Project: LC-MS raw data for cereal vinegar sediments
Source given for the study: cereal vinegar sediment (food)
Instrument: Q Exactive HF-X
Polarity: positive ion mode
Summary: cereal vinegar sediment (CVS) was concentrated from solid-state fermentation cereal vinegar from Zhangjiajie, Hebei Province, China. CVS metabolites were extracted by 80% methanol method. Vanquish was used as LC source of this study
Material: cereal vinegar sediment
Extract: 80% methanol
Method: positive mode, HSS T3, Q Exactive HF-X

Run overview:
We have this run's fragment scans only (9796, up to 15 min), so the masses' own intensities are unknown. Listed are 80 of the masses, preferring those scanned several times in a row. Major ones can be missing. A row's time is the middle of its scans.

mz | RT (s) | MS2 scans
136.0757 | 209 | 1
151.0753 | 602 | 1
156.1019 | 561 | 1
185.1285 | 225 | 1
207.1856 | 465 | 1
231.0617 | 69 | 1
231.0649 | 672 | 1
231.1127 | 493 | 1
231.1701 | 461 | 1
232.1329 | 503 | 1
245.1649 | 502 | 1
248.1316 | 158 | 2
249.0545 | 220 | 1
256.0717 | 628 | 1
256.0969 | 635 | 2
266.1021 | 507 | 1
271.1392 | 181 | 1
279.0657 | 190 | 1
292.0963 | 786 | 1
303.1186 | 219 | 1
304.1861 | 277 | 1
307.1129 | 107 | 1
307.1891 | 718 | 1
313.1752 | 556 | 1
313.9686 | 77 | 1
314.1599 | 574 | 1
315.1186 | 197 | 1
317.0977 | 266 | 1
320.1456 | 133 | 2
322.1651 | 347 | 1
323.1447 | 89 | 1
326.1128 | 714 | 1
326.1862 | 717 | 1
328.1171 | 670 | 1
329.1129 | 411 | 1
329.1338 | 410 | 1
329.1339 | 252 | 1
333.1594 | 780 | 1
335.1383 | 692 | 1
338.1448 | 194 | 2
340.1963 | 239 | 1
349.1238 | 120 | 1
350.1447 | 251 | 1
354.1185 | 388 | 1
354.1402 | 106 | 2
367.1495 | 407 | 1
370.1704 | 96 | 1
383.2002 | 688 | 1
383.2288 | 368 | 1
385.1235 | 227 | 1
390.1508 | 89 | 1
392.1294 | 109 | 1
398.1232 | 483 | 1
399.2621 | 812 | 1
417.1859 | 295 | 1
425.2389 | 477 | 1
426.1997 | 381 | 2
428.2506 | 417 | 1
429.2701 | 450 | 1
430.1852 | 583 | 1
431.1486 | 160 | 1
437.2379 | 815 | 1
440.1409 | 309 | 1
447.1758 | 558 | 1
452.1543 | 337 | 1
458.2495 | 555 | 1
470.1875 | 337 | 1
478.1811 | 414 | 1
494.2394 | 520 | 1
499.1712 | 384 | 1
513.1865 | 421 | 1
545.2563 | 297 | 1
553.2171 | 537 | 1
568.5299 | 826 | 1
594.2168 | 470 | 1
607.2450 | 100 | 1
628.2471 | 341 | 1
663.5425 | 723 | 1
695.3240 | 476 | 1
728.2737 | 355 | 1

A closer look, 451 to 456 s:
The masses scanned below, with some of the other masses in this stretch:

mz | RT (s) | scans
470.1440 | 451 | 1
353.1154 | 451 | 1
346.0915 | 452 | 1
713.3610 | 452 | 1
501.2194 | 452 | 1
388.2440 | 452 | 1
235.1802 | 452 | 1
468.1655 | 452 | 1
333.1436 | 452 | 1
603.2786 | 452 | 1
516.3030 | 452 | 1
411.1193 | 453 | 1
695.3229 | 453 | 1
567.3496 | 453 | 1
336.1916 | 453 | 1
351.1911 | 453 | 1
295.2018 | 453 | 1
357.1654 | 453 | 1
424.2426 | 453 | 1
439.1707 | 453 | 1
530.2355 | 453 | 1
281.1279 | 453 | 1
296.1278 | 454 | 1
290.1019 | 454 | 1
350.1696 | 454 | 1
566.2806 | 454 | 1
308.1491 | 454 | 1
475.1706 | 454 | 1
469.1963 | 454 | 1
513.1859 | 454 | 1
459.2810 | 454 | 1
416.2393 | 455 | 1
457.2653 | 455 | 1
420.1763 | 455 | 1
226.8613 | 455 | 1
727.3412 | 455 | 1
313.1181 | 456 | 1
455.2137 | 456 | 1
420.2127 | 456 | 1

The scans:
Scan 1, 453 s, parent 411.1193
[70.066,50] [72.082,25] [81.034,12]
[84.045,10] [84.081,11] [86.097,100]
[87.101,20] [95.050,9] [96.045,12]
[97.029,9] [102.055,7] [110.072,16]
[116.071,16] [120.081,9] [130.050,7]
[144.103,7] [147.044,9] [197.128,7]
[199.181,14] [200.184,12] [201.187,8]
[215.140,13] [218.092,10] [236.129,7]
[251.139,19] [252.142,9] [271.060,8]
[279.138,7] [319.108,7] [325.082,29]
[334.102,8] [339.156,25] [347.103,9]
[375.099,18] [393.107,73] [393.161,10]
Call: By mass alone: 144.103 C7H14NO2+, 120.081 C8H10N+, 116.071 C5H10NO2+, 110.072 C5H8N3+, 102.055 C4H8NO2+, 97.029 C5H5O2+, 96.045 C5H6NO+, 95.050 C6H7O+, 86.097 C5H12N+, 84.081 C5H10N+, 84.045 C4H6NO+, 81.034 C5H5O+, 72.082 C4H10N+, 70.066 C4H8N+. Commonly read as 110.072 (histidine immonium), 86.097 (leucine or isoleucine immonium), 70.066 (proline immonium), though other structures fit. Formula: undetermined. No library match.

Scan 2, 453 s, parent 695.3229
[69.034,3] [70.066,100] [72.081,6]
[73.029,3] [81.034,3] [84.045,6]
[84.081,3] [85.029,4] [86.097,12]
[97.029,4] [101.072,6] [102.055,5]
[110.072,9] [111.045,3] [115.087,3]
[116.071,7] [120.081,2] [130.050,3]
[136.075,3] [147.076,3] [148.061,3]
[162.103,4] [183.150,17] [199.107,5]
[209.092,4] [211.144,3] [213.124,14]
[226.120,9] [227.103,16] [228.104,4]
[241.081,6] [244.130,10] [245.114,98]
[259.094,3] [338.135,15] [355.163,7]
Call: By mass alone: 116.071 C5H10NO2+, 110.072 C5H8N3+, 101.072 C4H9N2O+, 86.097 C5H12N+, 84.045 C4H6NO+, 72.081 C4H10N+, 70.066 C4H8N+. Commonly read as 70.066 (proline immonium), though other structures fit. Formula: undetermined. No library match.

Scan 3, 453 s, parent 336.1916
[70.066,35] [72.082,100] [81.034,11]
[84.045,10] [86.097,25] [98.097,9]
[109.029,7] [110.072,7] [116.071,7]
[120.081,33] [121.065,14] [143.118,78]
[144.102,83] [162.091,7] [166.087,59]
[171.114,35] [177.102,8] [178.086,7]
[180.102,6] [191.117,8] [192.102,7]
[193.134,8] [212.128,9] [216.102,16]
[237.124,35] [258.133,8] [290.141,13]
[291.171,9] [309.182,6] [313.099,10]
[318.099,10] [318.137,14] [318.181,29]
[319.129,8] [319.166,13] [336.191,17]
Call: Tentatively Ala-Val-Phe, CC(N)C(=O)NC(C(=O)NC(Cc1ccccc1)C(=O)O)C(C)C or a related isomer (C17H25N3O4, [M+H]+).
Assigned peaks: 70.066 C4H8N+ | 72.082 C4H10N+ | 81.034 C5H5O+ | 84.045 C4H6NO+ | 86.097 C5H12N+ | 98.097 C6H12N+ | 109.029 C6H5O2+ | 110.072 C5H8N3+ | 116.071 C5H10NO2+ | 120.081 C8H10N+ | 121.065 C8H9O+ | 143.118 C7H15N2O+ | 144.102 C7H14NO2+ | 162.091 C10H12NO+ | 166.087 C9H12NO2+ | 171.114 C8H15N2O2+ | 177.102 C10H13N2O+ | 178.086 C10H12NO2+ | 180.102 C10H14NO2+ | 192.102 C11H14NO2+ | 193.134 C11H17N2O+ | 212.128 C11H18NO3+ | 237.124 C12H17N2O3+ loss of C5H9NO | 291.171 C16H23N2O3+ loss of CH3NO | 309.182 C16H25N2O4+ loss of HCN | 319.166 C17H23N2O4+ loss of NH3 | 336.191 C17H26N3O4+ (precursor)

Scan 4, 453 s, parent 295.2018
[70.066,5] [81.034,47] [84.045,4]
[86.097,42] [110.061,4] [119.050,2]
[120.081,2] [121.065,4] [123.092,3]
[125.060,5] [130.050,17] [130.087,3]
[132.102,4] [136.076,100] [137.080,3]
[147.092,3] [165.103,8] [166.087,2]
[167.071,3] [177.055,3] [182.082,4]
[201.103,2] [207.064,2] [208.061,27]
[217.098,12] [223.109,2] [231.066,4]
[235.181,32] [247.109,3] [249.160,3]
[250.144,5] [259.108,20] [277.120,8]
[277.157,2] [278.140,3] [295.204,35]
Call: Mass differences fit C2H4O2 to 235.181. By mass alone: 165.103 C9H13N2O+, 136.076 C8H10NO+, 130.050 C5H8NO3+, 125.060 C7H9O2+, 86.097 C5H12N+, 81.034 C5H5O+. Commonly read as 136.076 (tyrosine immonium), 86.097 (leucine or isoleucine immonium), though other structures fit. Formula candidates: C16H27N2O3+ 0.29. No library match.

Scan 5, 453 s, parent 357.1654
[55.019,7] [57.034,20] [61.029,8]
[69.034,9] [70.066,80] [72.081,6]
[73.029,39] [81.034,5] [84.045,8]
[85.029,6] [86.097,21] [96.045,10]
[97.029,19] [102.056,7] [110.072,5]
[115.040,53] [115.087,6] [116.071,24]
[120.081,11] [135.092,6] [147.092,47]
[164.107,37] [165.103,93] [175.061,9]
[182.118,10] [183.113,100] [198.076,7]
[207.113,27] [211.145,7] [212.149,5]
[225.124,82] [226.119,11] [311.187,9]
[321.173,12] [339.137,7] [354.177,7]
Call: Best ion formula, uncertain: C16H25N2O7+. This ion alone may not settle the call.
Assigned peaks: 55.019 C3H3O+ | 57.034 C3H5O+ | 61.029 C2H5O2+ | 69.034 C4H5O+ | 70.066 C4H8N+ | 72.081 C4H10N+ | 73.029 C3H5O2+ | 81.034 C5H5O+ | 84.045 C4H6NO+ | 85.029 C4H5O2+ | 86.097 C5H12N+ | 96.045 C5H6NO+ | 97.029 C5H5O2+ | 102.056 C4H8NO2+ | 115.040 C5H7O3+ | 115.087 C5H11N2O+ | 116.071 C5H10NO2+ | 120.081 C8H10N+ | 135.092 C8H11N2+ | 147.092 C9H11N2+ | 164.107 C10H14NO+ | 165.103 C9H13N2O+ | 175.061 C7H11O5+ | 182.118 C10H16NO2+ | 183.113 C9H15N2O2+ | 207.113 C11H15N2O2+ | 211.145 C11H19N2O2+ | 225.124 C11H17N2O3+

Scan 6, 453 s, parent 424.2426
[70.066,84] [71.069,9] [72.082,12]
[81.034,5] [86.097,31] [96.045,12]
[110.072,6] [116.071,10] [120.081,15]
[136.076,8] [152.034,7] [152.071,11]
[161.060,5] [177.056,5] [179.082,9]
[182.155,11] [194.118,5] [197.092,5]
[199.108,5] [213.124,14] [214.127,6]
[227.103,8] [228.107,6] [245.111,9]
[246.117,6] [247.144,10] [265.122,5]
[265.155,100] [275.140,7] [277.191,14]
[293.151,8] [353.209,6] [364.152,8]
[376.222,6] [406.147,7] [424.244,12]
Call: Best ion formula, uncertain: C21H34N3O6+.
Assigned peaks: 70.066 C4H8N+ | 72.082 C4H10N+ | 81.034 C5H5O+ | 86.097 C5H12N+ | 96.045 C5H6NO+ | 110.072 C5H8N3+ | 116.071 C5H10NO2+ | 120.081 C8H10N+ | 136.076 C8H10NO+ | 152.034 C7H6NO3+ | 152.071 C8H10NO2+ | 161.060 C10H9O2+ | 177.056 C10H9O3+ | 179.082 C9H11N2O2+ | 182.155 C11H20NO+ | 194.118 C11H16NO2+ | 197.092 C9H13N2O3+ | 199.108 C9H15N2O3+ | 213.124 C10H17N2O3+ | 227.103 C10H15N2O4+ | 247.144 C14H19N2O2+ | 265.155 C14H21N2O3+ | 275.140 C15H19N2O3+ | 277.191 C16H25N2O2+ | 293.151 C15H21N2O4+ | 353.209 C18H29N2O5+ loss of C3H5NO | 424.244 C21H34N3O6+ (precursor)

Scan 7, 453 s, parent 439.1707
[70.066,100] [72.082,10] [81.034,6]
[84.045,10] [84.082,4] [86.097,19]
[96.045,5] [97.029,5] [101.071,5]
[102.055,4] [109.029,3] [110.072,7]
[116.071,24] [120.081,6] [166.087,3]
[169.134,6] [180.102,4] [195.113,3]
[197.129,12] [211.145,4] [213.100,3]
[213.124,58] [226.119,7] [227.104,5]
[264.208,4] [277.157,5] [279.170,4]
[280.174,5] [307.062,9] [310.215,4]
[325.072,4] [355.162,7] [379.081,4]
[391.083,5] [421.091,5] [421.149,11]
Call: By mass alone: 120.081 C8H10N+, 116.071 C5H10NO2+, 110.072 C5H8N3+, 86.097 C5H12N+, 84.045 C4H6NO+, 81.034 C5H5O+, 72.082 C4H10N+, 70.066 C4H8N+. Commonly read as 86.097 (leucine or isoleucine immonium), 70.066 (proline immonium), though other structures fit. Formula candidates: C20H27N2O9+ 0.49. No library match.

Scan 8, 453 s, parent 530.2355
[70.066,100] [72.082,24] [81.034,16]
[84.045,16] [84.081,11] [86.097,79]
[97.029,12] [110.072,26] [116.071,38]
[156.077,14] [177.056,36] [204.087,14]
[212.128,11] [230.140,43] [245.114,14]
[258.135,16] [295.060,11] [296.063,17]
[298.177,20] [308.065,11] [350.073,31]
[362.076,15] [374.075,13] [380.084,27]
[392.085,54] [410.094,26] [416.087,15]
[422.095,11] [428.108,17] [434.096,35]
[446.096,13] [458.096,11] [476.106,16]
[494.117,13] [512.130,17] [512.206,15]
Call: By mass alone: 156.077 C6H10N3O2+, 116.071 C5H10NO2+, 110.072 C5H8N3+, 97.029 C5H5O2+, 86.097 C5H12N+, 84.081 C5H10N+, 84.045 C4H6NO+, 81.034 C5H5O+, 72.082 C4H10N+, 70.066 C4H8N+. Commonly read as 110.072 (histidine immonium), 86.097 (leucine or isoleucine immonium), 84.045 (glutamate or glutamine fragment), though other structures fit. Formula: undetermined. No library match.

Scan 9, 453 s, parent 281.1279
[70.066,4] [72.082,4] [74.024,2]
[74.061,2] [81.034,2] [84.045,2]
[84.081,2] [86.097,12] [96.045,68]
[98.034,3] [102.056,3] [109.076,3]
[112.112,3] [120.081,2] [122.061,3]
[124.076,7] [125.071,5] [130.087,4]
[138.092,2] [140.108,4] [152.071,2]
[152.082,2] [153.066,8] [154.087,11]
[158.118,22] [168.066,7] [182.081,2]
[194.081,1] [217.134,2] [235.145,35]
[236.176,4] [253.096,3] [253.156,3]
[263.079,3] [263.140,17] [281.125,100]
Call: By mass alone: 158.118 C8H16NO2+, 154.087 C8H12NO2+, 153.066 C7H9N2O2+, 140.108 C8H14NO+, 130.087 C6H12NO2+, 125.071 C6H9N2O+, 124.076 C7H10NO+, 96.045 C5H6NO+, 86.097 C5H12N+, 72.082 C4H10N+, 70.066 C4H8N+. Commonly read as 86.097 (leucine or isoleucine immonium), though other structures fit. Formula: undetermined. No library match.

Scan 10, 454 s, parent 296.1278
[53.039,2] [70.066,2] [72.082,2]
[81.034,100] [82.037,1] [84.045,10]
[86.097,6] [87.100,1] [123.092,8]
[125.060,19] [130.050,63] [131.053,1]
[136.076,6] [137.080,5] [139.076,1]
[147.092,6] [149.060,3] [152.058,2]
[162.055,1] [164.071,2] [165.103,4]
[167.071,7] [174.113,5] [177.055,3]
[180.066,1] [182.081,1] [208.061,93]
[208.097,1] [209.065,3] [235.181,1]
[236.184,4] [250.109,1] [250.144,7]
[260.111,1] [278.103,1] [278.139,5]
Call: By mass alone: 147.092 C9H11N2+, 136.076 C8H10NO+, 130.050 C5H8NO3+, 125.060 C7H9O2+, 123.092 C7H11N2+, 86.097 C5H12N+, 84.045 C4H6NO+, 81.034 C5H5O+. Formula: undetermined. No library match.

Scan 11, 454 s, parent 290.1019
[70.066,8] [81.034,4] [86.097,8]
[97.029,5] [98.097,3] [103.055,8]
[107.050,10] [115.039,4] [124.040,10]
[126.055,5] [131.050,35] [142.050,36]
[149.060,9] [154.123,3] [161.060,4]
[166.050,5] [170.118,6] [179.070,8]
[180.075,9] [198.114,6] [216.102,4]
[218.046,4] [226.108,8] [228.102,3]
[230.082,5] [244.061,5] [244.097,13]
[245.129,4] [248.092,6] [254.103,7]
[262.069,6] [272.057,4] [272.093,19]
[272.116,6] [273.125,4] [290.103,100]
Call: The ion is C15H16NO5+.
Assigned peaks: 70.066 C4H8N+ | 81.034 C5H5O+ | 97.029 C5H5O2+ | 103.055 C8H7+ | 107.050 C7H7O+ | 115.039 C5H7O3+ | 124.040 C6H6NO2+ | 126.055 C6H8NO2+ | 131.050 C9H7O+ | 142.050 C6H8NO3+ | 149.060 C9H9O2+ | 161.060 C10H9O2+ | 166.050 C8H8NO3+ | 179.070 C10H11O3+ | 216.102 C13H14NO2+ loss of C2H2O3 | 218.046 C11H8NO4+ loss of C4H8O | 228.102 C14H14NO2+ loss of CH2O3 | 230.082 C13H12NO3+ loss of C2H4O2 | 244.061 C13H10NO4+ loss of C2H6O | 244.097 C14H14NO3+ loss of CH2O2 | 272.093 C15H14NO4+ loss of H2O | 290.103 C15H16NO5+ (precursor)

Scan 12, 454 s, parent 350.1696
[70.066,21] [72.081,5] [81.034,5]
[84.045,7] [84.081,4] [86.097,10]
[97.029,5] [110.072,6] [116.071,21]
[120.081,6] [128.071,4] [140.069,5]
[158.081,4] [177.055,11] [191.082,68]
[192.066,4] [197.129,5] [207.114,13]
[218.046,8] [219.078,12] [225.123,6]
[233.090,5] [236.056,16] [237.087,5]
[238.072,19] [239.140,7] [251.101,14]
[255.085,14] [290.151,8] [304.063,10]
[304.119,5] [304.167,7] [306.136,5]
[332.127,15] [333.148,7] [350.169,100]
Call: By mass alone: 120.081 C8H10N+, 116.071 C5H10NO2+, 110.072 C5H8N3+, 97.029 C5H5O2+, 86.097 C5H12N+, 84.081 C5H10N+, 84.045 C4H6NO+, 81.034 C5H5O+, 72.081 C4H10N+, 70.066 C4H8N+. Commonly read as 70.066 (proline immonium), though other structures fit. Formula candidates: C17H24N3O5+ 0.21. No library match.

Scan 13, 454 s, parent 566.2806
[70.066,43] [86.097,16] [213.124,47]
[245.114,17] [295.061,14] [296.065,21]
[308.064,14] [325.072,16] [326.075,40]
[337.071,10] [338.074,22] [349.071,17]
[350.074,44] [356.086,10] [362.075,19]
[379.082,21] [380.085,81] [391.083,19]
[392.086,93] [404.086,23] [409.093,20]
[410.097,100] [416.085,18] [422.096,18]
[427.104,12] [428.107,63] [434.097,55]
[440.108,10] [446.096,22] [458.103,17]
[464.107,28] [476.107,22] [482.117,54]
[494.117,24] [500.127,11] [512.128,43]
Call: By mass alone: 86.097 C5H12N+, 70.066 C4H8N+. Commonly read as 86.097 (leucine or isoleucine immonium), 70.066 (proline immonium), though other structures fit. Formula: undetermined. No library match.

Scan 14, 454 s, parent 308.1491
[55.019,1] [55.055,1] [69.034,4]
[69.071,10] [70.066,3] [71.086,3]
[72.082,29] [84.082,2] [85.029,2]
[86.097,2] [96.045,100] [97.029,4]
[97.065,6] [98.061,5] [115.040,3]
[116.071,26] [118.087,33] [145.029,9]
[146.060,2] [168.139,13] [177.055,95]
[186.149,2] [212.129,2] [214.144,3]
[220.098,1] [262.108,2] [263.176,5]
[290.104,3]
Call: C16H22NO5+; most likely C16H21NO5 as [M+H]+. No structure assigned.
Assigned peaks: 69.034 C4H5O+ | 69.071 C5H9+ | 72.082 C4H10N+ | 96.045 C5H6NO+ | 97.029 C5H5O2+ | 97.065 C6H9O+ | 98.061 C5H8NO+ | 116.071 C5H10NO2+ | 118.087 C5H12NO2+ | 145.029 C9H5O2+ | 168.139 C10H18NO+ | 177.055 C10H9O3+
Ranked candidates for C16H21NO5 [M+H]+: COc1cc(C=CC(=O)O)ccc1OC(=O)CCCCCN (in silico) 0.05 | COc1cc(C=CC(=O)NC(CC(C)C)C(=O)O)ccc1O 0.04 | CCC(C)C(NC(=O)C=Cc1ccc(O)c(OC)c1)C(=O)O (in silico) 0.04 | something else 0.87

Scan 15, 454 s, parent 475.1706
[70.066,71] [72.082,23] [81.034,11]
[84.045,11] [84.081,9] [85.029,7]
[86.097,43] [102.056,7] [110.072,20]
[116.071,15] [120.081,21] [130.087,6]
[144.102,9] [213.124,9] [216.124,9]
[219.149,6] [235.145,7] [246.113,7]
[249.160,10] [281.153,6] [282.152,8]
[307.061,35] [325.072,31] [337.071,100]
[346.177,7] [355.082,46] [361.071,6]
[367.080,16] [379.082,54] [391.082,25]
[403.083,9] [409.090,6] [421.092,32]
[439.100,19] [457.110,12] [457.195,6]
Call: By mass alone: 144.102 C7H14NO2+, 130.087 C6H12NO2+, 120.081 C8H10N+, 116.071 C5H10NO2+, 110.072 C5H8N3+, 102.056 C4H8NO2+, 86.097 C5H12N+, 85.029 C4H5O2+, 84.081 C5H10N+, 84.045 C4H6NO+, 81.034 C5H5O+, 72.082 C4H10N+, 70.066 C4H8N+. Commonly read as 120.081 (phenylalanine immonium), 110.072 (histidine immonium), 86.097 (leucine or isoleucine immonium), though other structures fit. Formula: undetermined. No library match.

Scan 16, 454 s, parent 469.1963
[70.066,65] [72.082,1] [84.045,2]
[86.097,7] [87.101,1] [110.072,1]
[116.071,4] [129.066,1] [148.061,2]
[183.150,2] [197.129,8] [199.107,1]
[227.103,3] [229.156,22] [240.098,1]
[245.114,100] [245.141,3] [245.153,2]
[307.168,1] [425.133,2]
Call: By mass alone: 86.097 C5H12N+, 70.066 C4H8N+. Commonly read as 70.066 (proline immonium), though other structures fit. Formula: undetermined. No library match.

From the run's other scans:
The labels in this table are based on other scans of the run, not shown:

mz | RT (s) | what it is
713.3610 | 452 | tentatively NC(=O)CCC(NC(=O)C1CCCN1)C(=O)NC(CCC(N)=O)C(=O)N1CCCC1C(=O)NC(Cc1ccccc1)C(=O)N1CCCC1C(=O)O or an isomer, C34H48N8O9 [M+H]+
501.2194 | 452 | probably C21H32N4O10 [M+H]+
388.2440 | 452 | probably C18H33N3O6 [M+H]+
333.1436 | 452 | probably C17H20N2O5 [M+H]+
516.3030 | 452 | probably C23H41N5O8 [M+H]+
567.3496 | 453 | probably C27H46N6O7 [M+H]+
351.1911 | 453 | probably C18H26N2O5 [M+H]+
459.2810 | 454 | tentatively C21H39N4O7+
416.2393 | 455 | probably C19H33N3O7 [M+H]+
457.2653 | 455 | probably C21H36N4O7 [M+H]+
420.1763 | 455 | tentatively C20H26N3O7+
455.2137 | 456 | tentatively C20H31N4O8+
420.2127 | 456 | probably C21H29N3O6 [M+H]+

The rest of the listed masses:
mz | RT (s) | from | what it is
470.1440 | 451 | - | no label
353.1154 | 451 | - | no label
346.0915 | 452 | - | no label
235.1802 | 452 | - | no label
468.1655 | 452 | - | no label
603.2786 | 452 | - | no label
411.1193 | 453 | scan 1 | no label
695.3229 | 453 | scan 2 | no label
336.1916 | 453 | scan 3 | tentatively Ala-Val-Phe or an isomer, C17H25N3O4 [M+H]+
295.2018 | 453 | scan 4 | no label
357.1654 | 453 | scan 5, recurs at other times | tentatively C16H25N2O7+ (perhaps background, or a peak's tail)
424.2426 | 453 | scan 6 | tentatively C21H34N3O6+
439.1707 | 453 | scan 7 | no label
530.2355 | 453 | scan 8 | no label
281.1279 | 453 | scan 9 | no label
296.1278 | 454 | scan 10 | no label
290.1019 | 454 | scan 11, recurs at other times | C15H16NO5+ (perhaps background, or a peak's tail)
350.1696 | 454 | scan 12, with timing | probably [M+NH4]+ of the molecule that gives 333.1436 (C17H20N2O5)
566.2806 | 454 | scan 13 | no label
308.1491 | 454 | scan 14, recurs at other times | probably C16H21NO5 [M+H]+ (perhaps background, or a peak's tail)
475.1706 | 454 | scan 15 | no label
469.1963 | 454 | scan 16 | no label
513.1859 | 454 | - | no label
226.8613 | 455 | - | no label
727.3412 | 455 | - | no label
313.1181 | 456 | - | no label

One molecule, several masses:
- At 452 s, 2 masses probably come from one molecule, C17H20N2O5: 333.1436 [M+H]+ and 350.1696 [M+NH4]+.